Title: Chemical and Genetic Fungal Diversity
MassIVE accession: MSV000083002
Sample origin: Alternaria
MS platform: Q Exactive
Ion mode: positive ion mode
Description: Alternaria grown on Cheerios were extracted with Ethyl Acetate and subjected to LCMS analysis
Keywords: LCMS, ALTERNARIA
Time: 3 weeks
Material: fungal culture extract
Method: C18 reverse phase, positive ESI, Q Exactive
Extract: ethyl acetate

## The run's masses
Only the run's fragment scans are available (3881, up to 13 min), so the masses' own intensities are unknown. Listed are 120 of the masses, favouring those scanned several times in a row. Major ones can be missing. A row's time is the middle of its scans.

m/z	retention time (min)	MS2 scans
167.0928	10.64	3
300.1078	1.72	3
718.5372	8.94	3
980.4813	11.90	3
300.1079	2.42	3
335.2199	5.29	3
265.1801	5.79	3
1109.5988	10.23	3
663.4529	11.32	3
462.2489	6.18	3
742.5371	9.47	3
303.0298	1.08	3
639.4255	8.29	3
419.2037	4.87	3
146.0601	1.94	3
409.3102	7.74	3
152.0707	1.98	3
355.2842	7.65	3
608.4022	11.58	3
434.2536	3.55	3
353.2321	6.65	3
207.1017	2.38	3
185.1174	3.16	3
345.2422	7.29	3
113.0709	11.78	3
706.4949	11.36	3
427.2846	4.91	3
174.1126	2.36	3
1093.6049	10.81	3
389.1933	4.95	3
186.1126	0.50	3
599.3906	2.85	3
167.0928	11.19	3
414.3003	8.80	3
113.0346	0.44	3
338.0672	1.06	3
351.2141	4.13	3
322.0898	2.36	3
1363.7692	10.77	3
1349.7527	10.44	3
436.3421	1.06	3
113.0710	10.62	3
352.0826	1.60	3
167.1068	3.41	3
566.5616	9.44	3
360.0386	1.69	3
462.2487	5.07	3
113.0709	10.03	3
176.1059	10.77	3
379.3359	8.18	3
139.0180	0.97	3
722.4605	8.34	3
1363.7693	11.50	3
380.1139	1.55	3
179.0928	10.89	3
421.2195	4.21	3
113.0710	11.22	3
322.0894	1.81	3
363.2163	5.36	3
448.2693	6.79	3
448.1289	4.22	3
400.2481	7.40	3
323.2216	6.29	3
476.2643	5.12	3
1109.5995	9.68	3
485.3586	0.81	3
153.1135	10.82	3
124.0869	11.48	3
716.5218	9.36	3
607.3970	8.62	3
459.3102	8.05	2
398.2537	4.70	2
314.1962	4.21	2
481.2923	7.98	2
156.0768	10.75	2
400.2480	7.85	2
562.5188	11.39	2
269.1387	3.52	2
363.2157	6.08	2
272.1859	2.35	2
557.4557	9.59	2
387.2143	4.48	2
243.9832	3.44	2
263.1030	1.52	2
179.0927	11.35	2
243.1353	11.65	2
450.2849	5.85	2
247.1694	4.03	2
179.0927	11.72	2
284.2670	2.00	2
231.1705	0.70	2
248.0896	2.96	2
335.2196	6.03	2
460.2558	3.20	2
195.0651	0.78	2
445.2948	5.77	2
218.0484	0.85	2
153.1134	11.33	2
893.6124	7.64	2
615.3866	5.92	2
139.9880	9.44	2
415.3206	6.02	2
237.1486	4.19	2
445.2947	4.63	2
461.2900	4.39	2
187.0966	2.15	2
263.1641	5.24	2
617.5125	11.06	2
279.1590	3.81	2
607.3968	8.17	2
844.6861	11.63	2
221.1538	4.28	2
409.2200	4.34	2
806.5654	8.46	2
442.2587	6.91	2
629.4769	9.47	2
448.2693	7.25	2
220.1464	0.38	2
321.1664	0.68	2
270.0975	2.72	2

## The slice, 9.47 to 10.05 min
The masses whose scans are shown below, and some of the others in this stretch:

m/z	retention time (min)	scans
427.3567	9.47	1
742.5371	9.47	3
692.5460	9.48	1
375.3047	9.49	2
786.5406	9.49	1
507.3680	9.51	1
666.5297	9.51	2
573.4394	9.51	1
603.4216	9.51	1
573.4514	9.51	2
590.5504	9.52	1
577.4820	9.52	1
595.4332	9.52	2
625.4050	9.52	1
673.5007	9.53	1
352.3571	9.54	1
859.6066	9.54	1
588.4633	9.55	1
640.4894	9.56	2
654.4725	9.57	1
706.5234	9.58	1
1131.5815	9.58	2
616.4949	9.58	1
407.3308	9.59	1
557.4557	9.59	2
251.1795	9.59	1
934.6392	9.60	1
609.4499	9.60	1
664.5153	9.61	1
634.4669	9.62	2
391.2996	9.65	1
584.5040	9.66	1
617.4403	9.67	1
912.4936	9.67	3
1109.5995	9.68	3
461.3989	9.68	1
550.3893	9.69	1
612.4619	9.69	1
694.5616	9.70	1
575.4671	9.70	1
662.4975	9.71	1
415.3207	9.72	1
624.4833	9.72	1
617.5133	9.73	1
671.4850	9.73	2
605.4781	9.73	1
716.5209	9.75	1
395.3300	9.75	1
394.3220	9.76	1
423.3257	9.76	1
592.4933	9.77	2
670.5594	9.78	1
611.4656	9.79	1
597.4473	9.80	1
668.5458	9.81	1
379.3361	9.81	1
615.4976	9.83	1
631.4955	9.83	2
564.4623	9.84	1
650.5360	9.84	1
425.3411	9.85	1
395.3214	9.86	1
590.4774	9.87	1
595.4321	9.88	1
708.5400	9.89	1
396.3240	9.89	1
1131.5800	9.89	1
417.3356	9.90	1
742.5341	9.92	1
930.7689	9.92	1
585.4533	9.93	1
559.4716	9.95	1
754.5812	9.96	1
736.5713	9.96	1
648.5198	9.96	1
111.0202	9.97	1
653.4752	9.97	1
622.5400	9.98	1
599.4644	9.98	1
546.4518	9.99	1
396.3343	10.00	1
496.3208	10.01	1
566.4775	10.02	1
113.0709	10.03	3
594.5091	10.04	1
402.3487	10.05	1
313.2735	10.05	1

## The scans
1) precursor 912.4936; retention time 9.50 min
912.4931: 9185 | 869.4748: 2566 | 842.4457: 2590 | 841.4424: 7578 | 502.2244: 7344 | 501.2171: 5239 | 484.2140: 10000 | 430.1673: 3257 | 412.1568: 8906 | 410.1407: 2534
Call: No confident formula. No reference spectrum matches.

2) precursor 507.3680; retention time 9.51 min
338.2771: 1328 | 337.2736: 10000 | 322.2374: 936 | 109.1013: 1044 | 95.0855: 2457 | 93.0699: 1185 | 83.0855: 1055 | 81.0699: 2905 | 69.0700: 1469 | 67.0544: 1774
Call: Tentative composition C30H51O6+. Estimated probability 0.89.
Annotated peaks: 337.2736 = C21H37O3+; 109.1013 = C8H13+; 95.0855 = C7H11+; 93.0699 = C7H9+; 83.0855 = C6H11+; 81.0699 = C6H9+; 69.0700 = C5H9+; 67.0544 = C5H7+

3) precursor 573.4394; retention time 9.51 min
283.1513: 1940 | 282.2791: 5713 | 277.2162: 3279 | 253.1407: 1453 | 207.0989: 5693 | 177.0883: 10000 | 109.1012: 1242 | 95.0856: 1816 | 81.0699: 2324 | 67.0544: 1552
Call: Low-mass fragments fit 109.1012 C8H13+, 95.0856 C7H11+, 81.0699 C6H9+, 67.0544 C5H7+. No confident formula. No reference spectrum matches.

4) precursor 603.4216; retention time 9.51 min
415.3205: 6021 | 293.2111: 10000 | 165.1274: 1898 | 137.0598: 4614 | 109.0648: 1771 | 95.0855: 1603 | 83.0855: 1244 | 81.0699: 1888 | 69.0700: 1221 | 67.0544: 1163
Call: Low-mass fragments fit 165.1274 C11H17O+, 109.0648 C7H9O+, 95.0855 C7H11+, 83.0855 C6H11+, 81.0699 C6H9+, 69.0700 C5H9+, 67.0544 C5H7+. No confident formula. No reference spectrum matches.

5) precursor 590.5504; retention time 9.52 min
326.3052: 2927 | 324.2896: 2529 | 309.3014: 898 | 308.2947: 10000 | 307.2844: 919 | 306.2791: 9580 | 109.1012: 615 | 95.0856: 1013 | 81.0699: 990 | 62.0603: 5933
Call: Likely formula C38H71NO3 ([M+H]+, ion C38H72NO3+). Estimated probability 0.85.
Annotated peaks: 326.3052 = C20H40NO2+; 324.2896 = C20H38NO2+; 308.2947 = C20H38NO+; 306.2791 = C20H36NO+; 109.1012 = C8H13+; 95.0856 = C7H11+; 81.0699 = C6H9+; 62.0603 = C2H8NO+

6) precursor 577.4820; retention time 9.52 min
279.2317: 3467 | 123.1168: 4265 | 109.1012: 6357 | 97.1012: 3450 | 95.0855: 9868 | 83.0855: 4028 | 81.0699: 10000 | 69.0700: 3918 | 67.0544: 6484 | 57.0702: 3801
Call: Tentative composition C36H65O5+.
Annotated peaks: 279.2317 = C18H31O2+; 123.1168 = C9H15+; 109.1012 = C8H13+; 97.1012 = C7H13+; 95.0855 = C7H11+; 83.0855 = C6H11+; 81.0699 = C6H9+; 69.0700 = C5H9+; 67.0544 = C5H7+; 57.0702 = C4H9+

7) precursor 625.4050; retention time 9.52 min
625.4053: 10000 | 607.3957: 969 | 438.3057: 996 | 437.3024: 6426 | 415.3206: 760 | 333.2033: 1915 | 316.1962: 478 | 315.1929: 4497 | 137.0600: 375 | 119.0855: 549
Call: Losses from the precursor: H2O to 607.3957. Low-mass fragments fit 137.0600 C8H9O2+, 119.0855 C9H11+. No confident formula. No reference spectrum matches.

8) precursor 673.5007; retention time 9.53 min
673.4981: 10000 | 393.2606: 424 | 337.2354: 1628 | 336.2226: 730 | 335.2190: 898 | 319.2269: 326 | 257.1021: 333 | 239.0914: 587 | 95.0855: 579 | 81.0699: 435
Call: Tentative composition C39H70NaO7+.
Annotated peaks: 673.4981 = C39H70NaO7+ (precursor); 393.2606 = C21H38NaO5+; 337.2354 = C18H34NaO4+; 335.2190 = C18H32NaO4+; 319.2269 = C20H31O3+; 257.1021 = C12H17O6+; 239.0914 = C12H15O5+; 95.0855 = C7H11+; 81.0699 = C6H9+

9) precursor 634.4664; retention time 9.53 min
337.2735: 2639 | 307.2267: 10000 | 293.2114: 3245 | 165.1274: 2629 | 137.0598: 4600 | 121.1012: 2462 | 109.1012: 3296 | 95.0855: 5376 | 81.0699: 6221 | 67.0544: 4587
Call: Tentative composition C37H64NO7+. Estimated probability 0.63.
Annotated peaks: 337.2735 = C21H37O3+; 307.2267 = C19H31O3+; 293.2114 = C18H29O3+; 165.1274 = C11H17O+; 137.0598 = C8H9O2+; 109.1012 = C8H13+; 95.0855 = C7H11+; 81.0699 = C6H9+; 67.0544 = C5H7+

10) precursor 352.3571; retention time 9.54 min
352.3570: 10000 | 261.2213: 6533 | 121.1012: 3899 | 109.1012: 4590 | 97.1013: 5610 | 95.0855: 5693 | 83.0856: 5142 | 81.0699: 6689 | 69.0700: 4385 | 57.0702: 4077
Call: Tentative composition C23H46NO+. Estimated probability 0.78.
Annotated peaks: 352.3570 = C23H46NO+ (precursor); 109.1012 = C8H13+; 97.1013 = C7H13+; 95.0855 = C7H11+; 83.0856 = C6H11+; 81.0699 = C6H9+; 69.0700 = C5H9+; 57.0702 = C4H9+

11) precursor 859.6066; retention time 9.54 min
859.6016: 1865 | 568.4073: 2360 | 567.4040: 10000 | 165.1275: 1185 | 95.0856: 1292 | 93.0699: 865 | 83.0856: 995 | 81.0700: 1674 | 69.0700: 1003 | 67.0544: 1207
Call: Tentative composition C52H84NaO8+. This ion alone may not settle the call. Estimated probability 0.60.
Annotated peaks: 859.6016 = C52H84NaO8+ (precursor); 165.1275 = C11H17O+; 95.0856 = C7H11+; 93.0699 = C7H9+; 83.0856 = C6H11+; 81.0700 = C6H9+; 69.0700 = C5H9+; 67.0544 = C5H7+

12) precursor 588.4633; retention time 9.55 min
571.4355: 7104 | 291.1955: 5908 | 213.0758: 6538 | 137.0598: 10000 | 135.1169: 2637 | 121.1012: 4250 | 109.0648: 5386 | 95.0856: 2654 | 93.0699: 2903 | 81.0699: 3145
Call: Tentative composition C36H62NO5+. This ion alone may not settle the call. Estimated probability 0.52.
Annotated peaks: 571.4355 = C36H59O5+ loss of NH3; 291.1955 = C18H27O3+; 213.0758 = C10H13O5+; 137.0598 = C8H9O2+; 135.1169 = C10H15+; 109.0648 = C7H9O+; 95.0856 = C7H11+; 93.0699 = C7H9+; 81.0699 = C6H9+

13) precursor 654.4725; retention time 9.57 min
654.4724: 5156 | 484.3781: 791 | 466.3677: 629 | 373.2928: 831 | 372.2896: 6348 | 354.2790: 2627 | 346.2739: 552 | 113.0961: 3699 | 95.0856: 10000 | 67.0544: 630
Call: Tentative composition C40H64NO6+. Estimated probability 0.89.
Annotated peaks: 654.4724 = C40H64NO6+ (precursor); 484.3781 = C31H50NO3+; 466.3677 = C31H48NO2+; 372.2896 = C24H38NO2+; 354.2790 = C24H36NO+; 346.2739 = C22H36NO2+; 113.0961 = C7H13O+; 95.0856 = C7H11+; 67.0544 = C5H7+

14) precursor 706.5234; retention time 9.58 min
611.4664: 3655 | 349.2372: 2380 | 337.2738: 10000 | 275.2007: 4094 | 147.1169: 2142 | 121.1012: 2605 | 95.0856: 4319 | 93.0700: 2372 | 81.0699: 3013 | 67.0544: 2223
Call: Tentative composition C41H72NO8+. A better scan would help confirm this. Estimated probability 0.71.
Annotated peaks: 611.4664 = C39H63O5+; 349.2372 = C21H33O4+; 337.2738 = C21H37O3+; 275.2007 = C18H27O2+; 147.1169 = C11H15+; 95.0856 = C7H11+; 93.0700 = C7H9+; 81.0699 = C6H9+; 67.0544 = C5H7+

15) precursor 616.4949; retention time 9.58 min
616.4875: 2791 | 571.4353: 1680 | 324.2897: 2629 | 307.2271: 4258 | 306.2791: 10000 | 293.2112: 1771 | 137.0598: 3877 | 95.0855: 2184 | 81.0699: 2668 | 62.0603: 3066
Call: Tentative formulas, best first: C38H66NO5+ 0.53. Assuming C38H66NO5+: assigned product ions: 571.4353 C36H59O5+, 324.2897 C20H38NO2+, 307.2271 C19H31O3+, 306.2791 C20H36NO+, 293.2112 C18H29O3+, 137.0598 C8H9O2+, 95.0855 C7H11+, 81.0699 C6H9+. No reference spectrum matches.

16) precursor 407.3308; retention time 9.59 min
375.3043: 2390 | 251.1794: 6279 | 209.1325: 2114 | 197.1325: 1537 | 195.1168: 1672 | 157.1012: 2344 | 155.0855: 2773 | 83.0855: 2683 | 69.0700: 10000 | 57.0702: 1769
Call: Tentative composition C29H43O+. Estimated probability 0.59.
Annotated peaks: 375.3043 = C28H39+ loss of CH4O; 251.1794 = C19H23+; 209.1325 = C16H17+; 197.1325 = C15H17+; 195.1168 = C15H15+; 157.1012 = C12H13+; 155.0855 = C12H11+; 83.0855 = C6H11+; 69.0700 = C5H9+; 57.0702 = C4H9+
Candidates for C29H46O3 [M+H-2H2O]+, with the chance of each: COC1C=C2C(=CCC3(C)C2CCC3C(C)C=CC(C)C(C)C)C2(C)CCC(O)CC12O 0.17; none of these 0.83

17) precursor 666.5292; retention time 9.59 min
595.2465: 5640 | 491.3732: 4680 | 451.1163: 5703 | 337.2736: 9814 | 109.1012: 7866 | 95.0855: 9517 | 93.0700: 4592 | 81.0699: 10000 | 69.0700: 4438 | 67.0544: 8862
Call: Tentative composition C39H72NO7+. A better scan would help confirm this. Estimated probability 0.62.
Annotated peaks: 491.3732 = C30H51O5+; 337.2736 = C21H37O3+; 109.1012 = C8H13+; 95.0855 = C7H11+; 93.0700 = C7H9+; 81.0699 = C6H9+; 69.0700 = C5H9+; 67.0544 = C5H7+
Candidates for C39H68O7 [M+NH4]+, with the chance of each: Uvaricin, CCCCCCCCCCC(OC(C)=O)C1CCC(C2CCC(C(O)CCCCCCCCCCCCC3=CC(C)OC3=O)O2)O1 0.25; none of these 0.75

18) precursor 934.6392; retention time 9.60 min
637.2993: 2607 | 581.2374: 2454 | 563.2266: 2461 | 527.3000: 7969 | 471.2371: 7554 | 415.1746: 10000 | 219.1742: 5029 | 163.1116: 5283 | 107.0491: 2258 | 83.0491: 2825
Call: Likely CC(C)(C)c1cc(CCC(=O)OCC(CO)(COC(=O)CCc2cc(C(C)(C)C)c(O)c(C(C)(C)C)c2)COC(=O)CCc2cc(C(C)(C)C)c(O)c(C(C)(C)C)c2)cc(C(C)(C)C)c1O (C56H84O10, [M+NH4]+). Estimated probability 0.75.
Annotated peaks: 637.2993 = C36H45O10+; 581.2374 = C32H37O10+; 527.3000 = C31H43O7+; 471.2371 = C27H35O7+; 415.1746 = C23H27O7+; 219.1742 = C15H23O+ (*Cc1cc(C(C)(C)C)c(O)c(C(C)(C)C)c1); 163.1116 = C11H15O+; 107.0491 = C7H7O+ hydroxybenzyl; 83.0491 = C5H7O+
Candidates for C56H84O10 [M+NH4]+, with the chance of each: CC(C)(C)c1cc(CCC(=O)OCC(CO)(COC(=O)CCc2cc(C(C)(C)C)c(O)c(C(C)(C)C)c2)COC(=O)CCc2cc(C(C)(C)C)c(O)c(C(C)(C)C)c2)cc(C(C)(C)C)c1O 0.75; none of these 0.25

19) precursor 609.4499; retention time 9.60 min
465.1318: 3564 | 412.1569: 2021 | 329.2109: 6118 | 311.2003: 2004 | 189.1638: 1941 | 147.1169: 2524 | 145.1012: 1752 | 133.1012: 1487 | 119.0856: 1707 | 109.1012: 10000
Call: Tentative composition C39H61O5+. A better scan would help confirm this. Estimated probability 0.62.
Annotated peaks: 329.2109 = C21H29O3+; 311.2003 = C21H27O2+; 189.1638 = C14H21+; 147.1169 = C11H15+; 145.1012 = C11H13+; 119.0856 = C9H11+; 109.1012 = C8H13+

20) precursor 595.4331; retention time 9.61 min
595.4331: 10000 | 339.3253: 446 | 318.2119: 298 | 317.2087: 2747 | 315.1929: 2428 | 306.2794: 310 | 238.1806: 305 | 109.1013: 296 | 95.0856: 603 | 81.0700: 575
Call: Tentative composition C36H60NaO5+. Estimated probability 0.59.
Annotated peaks: 595.4331 = C36H60NaO5+ (precursor); 339.3253 = C22H43O2+; 317.2087 = C18H30NaO3+; 315.1929 = C18H28NaO3+; 109.1013 = C8H13+; 95.0856 = C7H11+; 81.0700 = C6H9+

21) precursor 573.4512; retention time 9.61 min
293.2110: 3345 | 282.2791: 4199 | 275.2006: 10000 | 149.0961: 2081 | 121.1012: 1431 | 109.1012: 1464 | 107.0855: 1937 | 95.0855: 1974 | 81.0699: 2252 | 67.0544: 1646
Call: Tentative composition C36H61O5+. This ion alone may not settle the call. Estimated probability 0.73.
Annotated peaks: 293.2110 = C18H29O3+; 275.2006 = C18H27O2+; 149.0961 = C10H13O+; 109.1012 = C8H13+; 107.0855 = C8H11+; 95.0855 = C7H11+; 81.0699 = C6H9+; 67.0544 = C5H7+

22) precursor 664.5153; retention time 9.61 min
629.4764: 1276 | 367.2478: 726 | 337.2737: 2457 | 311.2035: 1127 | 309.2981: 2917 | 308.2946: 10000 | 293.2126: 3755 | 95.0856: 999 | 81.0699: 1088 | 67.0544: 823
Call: Tentative composition C39H70NO7+. A better scan would help confirm this. Estimated probability 0.79.
Annotated peaks: 629.4764 = C39H65O6+ loss of H2O + NH3; 367.2478 = C21H35O5+; 337.2737 = C21H37O3+; 308.2946 = C20H38NO+; 95.0856 = C7H11+; 81.0699 = C6H9+; 67.0544 = C5H7+

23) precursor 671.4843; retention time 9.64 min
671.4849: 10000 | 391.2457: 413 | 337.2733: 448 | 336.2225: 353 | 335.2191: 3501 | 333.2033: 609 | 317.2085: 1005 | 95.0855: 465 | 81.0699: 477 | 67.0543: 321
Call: Tentative composition C39H68NaO7+.
Annotated peaks: 671.4849 = C39H68NaO7+ (precursor); 391.2457 = C21H36NaO5+; 337.2733 = C21H37O3+; 335.2191 = C18H32NaO4+; 333.2033 = C18H30NaO4+; 317.2085 = C18H30NaO3+; 95.0855 = C7H11+; 81.0699 = C6H9+; 67.0543 = C5H7+

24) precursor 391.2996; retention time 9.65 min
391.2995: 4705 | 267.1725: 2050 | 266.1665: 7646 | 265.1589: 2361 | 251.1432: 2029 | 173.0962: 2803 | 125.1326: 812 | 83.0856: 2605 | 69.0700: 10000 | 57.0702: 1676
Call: Tentative formulas, best first: C28H39O+ 0.80. Assuming C28H39O+: fragment formulas: 265.1589 C19H21O+, 251.1432 C18H19O+, 173.0962 C12H13O+, 125.1326 C9H17+, 83.0856 C6H11+, 69.0700 C5H9+, 57.0702 C4H9+. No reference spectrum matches.

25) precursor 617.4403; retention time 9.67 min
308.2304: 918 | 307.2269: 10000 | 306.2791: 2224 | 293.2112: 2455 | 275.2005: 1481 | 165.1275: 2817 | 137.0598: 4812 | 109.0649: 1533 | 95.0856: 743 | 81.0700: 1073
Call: The ion is C37H61O7+. Estimated probability 0.97.
Annotated peaks: 307.2269 = C19H31O3+; 293.2112 = C18H29O3+; 275.2005 = C18H27O2+; 165.1275 = C11H17O+; 137.0598 = C8H9O2+; 109.0649 = C7H9O+; 95.0856 = C7H11+; 81.0700 = C6H9+

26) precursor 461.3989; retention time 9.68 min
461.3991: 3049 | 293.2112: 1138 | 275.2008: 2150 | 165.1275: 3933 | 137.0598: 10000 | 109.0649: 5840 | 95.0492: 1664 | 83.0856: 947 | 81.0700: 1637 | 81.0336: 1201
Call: Tentative composition C30H53O3+. Estimated probability 0.62.
Annotated peaks: 461.3991 = C30H53O3+ (precursor); 293.2112 = C18H29O3+; 275.2008 = C18H27O2+; 165.1275 = C11H17O+; 137.0598 = C8H9O2+; 109.0649 = C7H9O+; 95.0492 = C6H7O+; 83.0856 = C6H11+; 81.0700 = C6H9+; 81.0336 = C5H5O+

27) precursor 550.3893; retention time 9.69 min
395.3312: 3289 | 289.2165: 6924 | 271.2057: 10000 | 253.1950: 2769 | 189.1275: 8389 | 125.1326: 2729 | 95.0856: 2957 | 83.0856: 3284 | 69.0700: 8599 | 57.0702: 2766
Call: Tentative composition C28H57NO7P+. The call may need more than this one scan. Estimated probability 0.56.
Annotated peaks: 289.2165 = C19H29O2+; 271.2057 = C19H27O+; 253.1950 = C19H25+; 189.1275 = C13H17O+; 125.1326 = C9H17+; 95.0856 = C7H11+; 83.0856 = C6H11+; 69.0700 = C5H9+; 57.0702 = C4H9+

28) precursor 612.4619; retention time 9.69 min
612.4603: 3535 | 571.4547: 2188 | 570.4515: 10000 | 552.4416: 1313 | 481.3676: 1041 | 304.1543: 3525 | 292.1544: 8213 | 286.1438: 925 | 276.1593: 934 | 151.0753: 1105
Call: Losses from the precursor: C2H2O to 570.4515, C2H4O2 to 552.4416. Tentative formulas, best first: C38H62NO5+ 0.78. Assuming C38H62NO5+: fragments: 570.4515 C36H60NO4+, 552.4416 C36H58NO3+, 481.3676 C32H49O3+, 304.1543 C17H22NO4+, 292.1544 C16H22NO4+, 286.1438 C17H20NO3+, 276.1593 C16H22NO3+, 151.0753 C9H11O2+. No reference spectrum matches.

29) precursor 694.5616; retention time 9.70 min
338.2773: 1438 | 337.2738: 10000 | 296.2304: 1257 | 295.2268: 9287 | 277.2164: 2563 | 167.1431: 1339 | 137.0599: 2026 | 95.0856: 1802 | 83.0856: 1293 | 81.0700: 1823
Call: Tentative formulas, best first: C41H76NO7+ 0.87. Top candidate: [M+H]+ of C41H75NO7. Assuming C41H76NO7+: fragment formulas: 337.2738 C21H37O3+, 295.2268 C18H31O3+, 277.2164 C18H29O2+, 167.1431 C11H19O+, 137.0599 C8H9O2+, 95.0856 C7H11+, 83.0856 C6H11+, 81.0700 C6H9+. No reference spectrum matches.

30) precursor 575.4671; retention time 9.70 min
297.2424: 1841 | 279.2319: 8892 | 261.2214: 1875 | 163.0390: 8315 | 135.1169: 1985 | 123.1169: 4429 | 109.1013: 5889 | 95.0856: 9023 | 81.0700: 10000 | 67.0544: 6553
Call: Tentative composition C36H63O5+. A better scan would help confirm this. Estimated probability 0.84.
Annotated peaks: 297.2424 = C18H33O3+; 279.2319 = C18H31O2+; 261.2214 = C18H29O+; 163.0390 = C9H7O3+; 135.1169 = C10H15+; 123.1169 = C9H15+; 109.1013 = C8H13+; 95.0856 = C7H11+; 81.0700 = C6H9+; 67.0544 = C5H7+

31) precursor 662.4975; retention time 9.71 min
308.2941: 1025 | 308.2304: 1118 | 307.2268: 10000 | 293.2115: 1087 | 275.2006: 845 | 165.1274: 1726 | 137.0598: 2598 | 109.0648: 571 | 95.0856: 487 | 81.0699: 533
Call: Low-mass fragments fit 165.1274 C11H17O+, 137.0598 C8H9O2+, 109.0648 C7H9O+, 81.0699 C6H9+. Tentative formulas, best first: C39H68NO7+ 0.28. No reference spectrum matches.

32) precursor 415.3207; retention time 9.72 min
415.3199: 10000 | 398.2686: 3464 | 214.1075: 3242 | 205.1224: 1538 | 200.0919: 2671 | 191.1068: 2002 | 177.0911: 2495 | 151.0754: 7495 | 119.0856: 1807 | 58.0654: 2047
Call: Low-mass fragments fit 119.0856 C9H11+, 58.0654 C3H8N+. No confident formula. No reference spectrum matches.

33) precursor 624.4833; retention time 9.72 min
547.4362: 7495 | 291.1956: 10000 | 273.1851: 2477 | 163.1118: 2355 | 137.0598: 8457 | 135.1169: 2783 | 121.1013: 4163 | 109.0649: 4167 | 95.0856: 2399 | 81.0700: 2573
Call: Tentative composition C36H66NO7+. Estimated probability 0.83.
Annotated peaks: 547.4362 = C34H59O5+ loss of C2H7NO2; 291.1956 = C18H27O3+; 273.1851 = C18H25O2+; 163.1118 = C11H15O+; 137.0598 = C8H9O2+; 135.1169 = C10H15+; 109.0649 = C7H9O+; 95.0856 = C7H11+; 81.0700 = C6H9+

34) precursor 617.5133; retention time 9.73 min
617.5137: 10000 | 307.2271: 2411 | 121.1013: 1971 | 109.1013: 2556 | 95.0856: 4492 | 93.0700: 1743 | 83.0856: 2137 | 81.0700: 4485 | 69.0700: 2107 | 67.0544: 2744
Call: Tentative composition C39H69O5+. Estimated probability 0.70.
Annotated peaks: 617.5137 = C39H69O5+ (precursor); 307.2271 = C19H31O3+; 109.1013 = C8H13+; 95.0856 = C7H11+; 93.0700 = C7H9+; 83.0856 = C6H11+; 81.0700 = C6H9+; 69.0700 = C5H9+; 67.0544 = C5H7+

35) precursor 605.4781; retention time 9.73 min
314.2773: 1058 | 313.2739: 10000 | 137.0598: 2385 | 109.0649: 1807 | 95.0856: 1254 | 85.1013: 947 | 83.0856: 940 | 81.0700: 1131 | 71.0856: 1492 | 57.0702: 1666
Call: Tentative composition C37H65O6+.
Annotated peaks: 313.2739 = C19H37O3+; 137.0598 = C8H9O2+; 109.0649 = C7H9O+; 95.0856 = C7H11+; 85.1013 = C6H13+; 83.0856 = C6H11+; 81.0700 = C6H9+; 71.0856 = C5H11+; 57.0702 = C4H9+

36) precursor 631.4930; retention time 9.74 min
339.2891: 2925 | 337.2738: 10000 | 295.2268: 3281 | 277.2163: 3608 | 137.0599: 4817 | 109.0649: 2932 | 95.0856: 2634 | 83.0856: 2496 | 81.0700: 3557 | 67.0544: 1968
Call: Tentative composition C39H67O6+.
Annotated peaks: 339.2891 = C21H39O3+; 337.2738 = C21H37O3+; 295.2268 = C18H31O3+; 277.2163 = C18H29O2+; 137.0599 = C8H9O2+; 109.0649 = C7H9O+; 95.0856 = C7H11+; 83.0856 = C6H11+; 81.0700 = C6H9+; 67.0544 = C5H7+

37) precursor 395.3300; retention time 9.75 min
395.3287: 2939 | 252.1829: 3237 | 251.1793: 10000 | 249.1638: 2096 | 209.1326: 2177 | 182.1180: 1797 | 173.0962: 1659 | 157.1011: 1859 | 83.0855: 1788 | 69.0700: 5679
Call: Tentative composition C28H43O+. A better scan would help confirm this. Estimated probability 0.90.
Annotated peaks: 395.3287 = C28H43O+ (precursor); 251.1793 = C19H23+; 209.1326 = C16H17+; 173.0962 = C12H13O+; 157.1011 = C12H13+; 83.0855 = C6H11+; 69.0700 = C5H9+
Candidates for C28H42O [M+H]+, with the chance of each: CC(C)C(C)C=CC(C)C1CCC2C3C=CC4=CC(=O)CCC4(C)C3CCC12C 0.26; CC(C)C(C)C=CC(C)C1CCC2C1CCC1C3(C)CCC(=O)C=C3C=CC21C 0.08; none of these 0.66

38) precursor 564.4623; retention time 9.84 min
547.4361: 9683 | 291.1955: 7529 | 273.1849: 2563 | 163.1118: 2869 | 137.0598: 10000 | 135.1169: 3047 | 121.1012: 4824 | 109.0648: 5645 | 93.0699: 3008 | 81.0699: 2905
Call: Tentative composition C34H62NO5+. Estimated probability 0.59.
Annotated peaks: 547.4361 = C34H59O5+ loss of NH3; 291.1955 = C18H27O3+; 273.1849 = C18H25O2+; 163.1118 = C11H15O+; 137.0598 = C8H9O2+; 135.1169 = C10H15+; 109.0648 = C7H9O+; 93.0699 = C7H9+; 81.0699 = C6H9+

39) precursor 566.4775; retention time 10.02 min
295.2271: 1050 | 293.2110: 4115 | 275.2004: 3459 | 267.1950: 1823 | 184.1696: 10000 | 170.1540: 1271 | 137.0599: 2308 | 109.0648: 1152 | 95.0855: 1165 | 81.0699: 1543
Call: Tentative composition C34H64NO5+. This ion alone may not settle the call. Estimated probability 0.75.
Annotated peaks: 295.2271 = C18H31O3+; 293.2110 = C18H29O3+; 275.2004 = C18H27O2+; 267.1950 = C16H27O3+; 184.1696 = C11H22NO+; 170.1540 = C10H20NO+; 137.0599 = C8H9O2+; 109.0648 = C7H9O+; 95.0855 = C7H11+; 81.0699 = C6H9+

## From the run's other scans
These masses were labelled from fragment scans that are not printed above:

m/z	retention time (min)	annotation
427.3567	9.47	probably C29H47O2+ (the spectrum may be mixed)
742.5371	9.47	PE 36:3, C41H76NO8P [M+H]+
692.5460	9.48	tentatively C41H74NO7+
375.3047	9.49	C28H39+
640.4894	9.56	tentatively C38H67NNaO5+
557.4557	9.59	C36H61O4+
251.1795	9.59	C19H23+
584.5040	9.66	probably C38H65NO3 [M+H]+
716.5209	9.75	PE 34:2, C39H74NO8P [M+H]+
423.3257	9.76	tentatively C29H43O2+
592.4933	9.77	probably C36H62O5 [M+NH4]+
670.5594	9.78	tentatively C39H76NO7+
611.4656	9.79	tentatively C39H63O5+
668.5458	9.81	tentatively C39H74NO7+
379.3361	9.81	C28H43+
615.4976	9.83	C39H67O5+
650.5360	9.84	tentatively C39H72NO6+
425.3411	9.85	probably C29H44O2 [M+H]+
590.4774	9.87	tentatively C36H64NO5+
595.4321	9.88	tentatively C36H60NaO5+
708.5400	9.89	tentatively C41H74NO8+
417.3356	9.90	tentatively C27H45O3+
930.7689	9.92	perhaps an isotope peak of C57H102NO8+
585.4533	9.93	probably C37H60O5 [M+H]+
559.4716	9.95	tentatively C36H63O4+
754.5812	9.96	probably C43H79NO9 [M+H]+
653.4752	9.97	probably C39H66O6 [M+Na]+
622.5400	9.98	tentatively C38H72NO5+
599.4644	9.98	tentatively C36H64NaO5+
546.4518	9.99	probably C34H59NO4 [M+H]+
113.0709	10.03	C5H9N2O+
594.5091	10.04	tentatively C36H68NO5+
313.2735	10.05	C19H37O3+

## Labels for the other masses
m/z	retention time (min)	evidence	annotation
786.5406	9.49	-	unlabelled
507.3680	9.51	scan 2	tentatively C30H51O6+
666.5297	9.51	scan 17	tentatively C39H72NO7+
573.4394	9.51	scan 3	unlabelled
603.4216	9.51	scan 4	unlabelled
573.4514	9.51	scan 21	tentatively C36H61O5+
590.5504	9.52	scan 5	probably C38H71NO3 [M+H]+
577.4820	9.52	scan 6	tentatively C36H65O5+
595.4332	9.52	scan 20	tentatively C36H60NaO5+
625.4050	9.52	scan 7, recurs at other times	unlabelled (perhaps background, or a peak's tail)
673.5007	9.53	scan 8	tentatively C39H70NaO7+
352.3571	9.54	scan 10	tentatively C23H46NO+
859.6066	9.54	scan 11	tentatively C52H84NaO8+
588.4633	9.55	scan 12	tentatively C36H62NO5+
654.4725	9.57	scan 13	tentatively C40H64NO6+
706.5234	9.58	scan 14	tentatively C41H72NO8+
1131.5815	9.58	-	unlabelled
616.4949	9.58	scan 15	unlabelled
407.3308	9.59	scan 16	tentatively C29H43O+
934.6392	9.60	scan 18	likely CC(C)(C)c1cc(CCC(=O)OCC(CO)(COC(=O)CCc2cc(C(C)(C)C)c(O)c(C(C)(C)C)c2)COC(=O)CCc2cc(C(C)(C)C)c(O)c(C(C)(C)C)c2)cc(C(C)(C)C)c1O, C56H84O10 [M+NH4]+, usually a lab contaminant
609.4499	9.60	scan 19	tentatively C39H61O5+
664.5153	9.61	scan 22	tentatively C39H70NO7+
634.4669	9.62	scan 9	tentatively C37H64NO7+
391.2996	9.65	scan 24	unlabelled
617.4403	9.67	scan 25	C37H61O7+
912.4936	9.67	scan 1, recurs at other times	unlabelled (perhaps background, or a peak's tail)
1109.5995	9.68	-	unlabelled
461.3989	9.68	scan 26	tentatively C30H53O3+
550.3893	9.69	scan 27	tentatively C28H57NO7P+
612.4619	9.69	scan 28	unlabelled
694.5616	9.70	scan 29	unlabelled
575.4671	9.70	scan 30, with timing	probably [M+H]+ of the molecule that gives 592.4933 (C36H62O5)
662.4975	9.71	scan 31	unlabelled
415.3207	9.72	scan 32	unlabelled
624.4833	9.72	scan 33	tentatively C36H66NO7+
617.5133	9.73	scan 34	tentatively C39H69O5+
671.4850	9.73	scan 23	tentatively C39H68NaO7+
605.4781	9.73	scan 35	tentatively C37H65O6+
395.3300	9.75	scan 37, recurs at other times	tentatively C28H43O+ (perhaps background, or a peak's tail)
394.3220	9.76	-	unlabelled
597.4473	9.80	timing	probably [M+Na]+ of the molecule that gives 592.4933 (C36H62O5)
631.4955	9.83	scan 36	tentatively C39H67O6+
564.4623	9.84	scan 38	tentatively C34H62NO5+
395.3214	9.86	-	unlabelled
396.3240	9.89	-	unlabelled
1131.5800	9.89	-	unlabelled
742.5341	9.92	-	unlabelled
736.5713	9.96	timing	probably [M+H-H2O]+ of the molecule that gives 754.5812 (C43H79NO9)
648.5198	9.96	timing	probably [M+NH4]+ of the molecule that gives 653.4752 (C39H66O6)
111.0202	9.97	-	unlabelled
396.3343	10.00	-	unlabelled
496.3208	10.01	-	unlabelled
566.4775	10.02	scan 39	tentatively C34H64NO5+
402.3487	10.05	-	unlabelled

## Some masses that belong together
- At 9.77 min, 3 masses probably come from one molecule, C36H62O5: 592.4933 [M+NH4]+, 575.4671 [M+H]+ and 597.4473 [M+Na]+.
- At 9.96 min, 2 masses probably come from one molecule, C43H79NO9: 754.5812 [M+H]+ and 736.5713 [M+H-H2O]+.
- At 9.97 min, 2 masses probably come from one molecule, C39H66O6: 653.4752 [M+Na]+ and 648.5198 [M+NH4]+.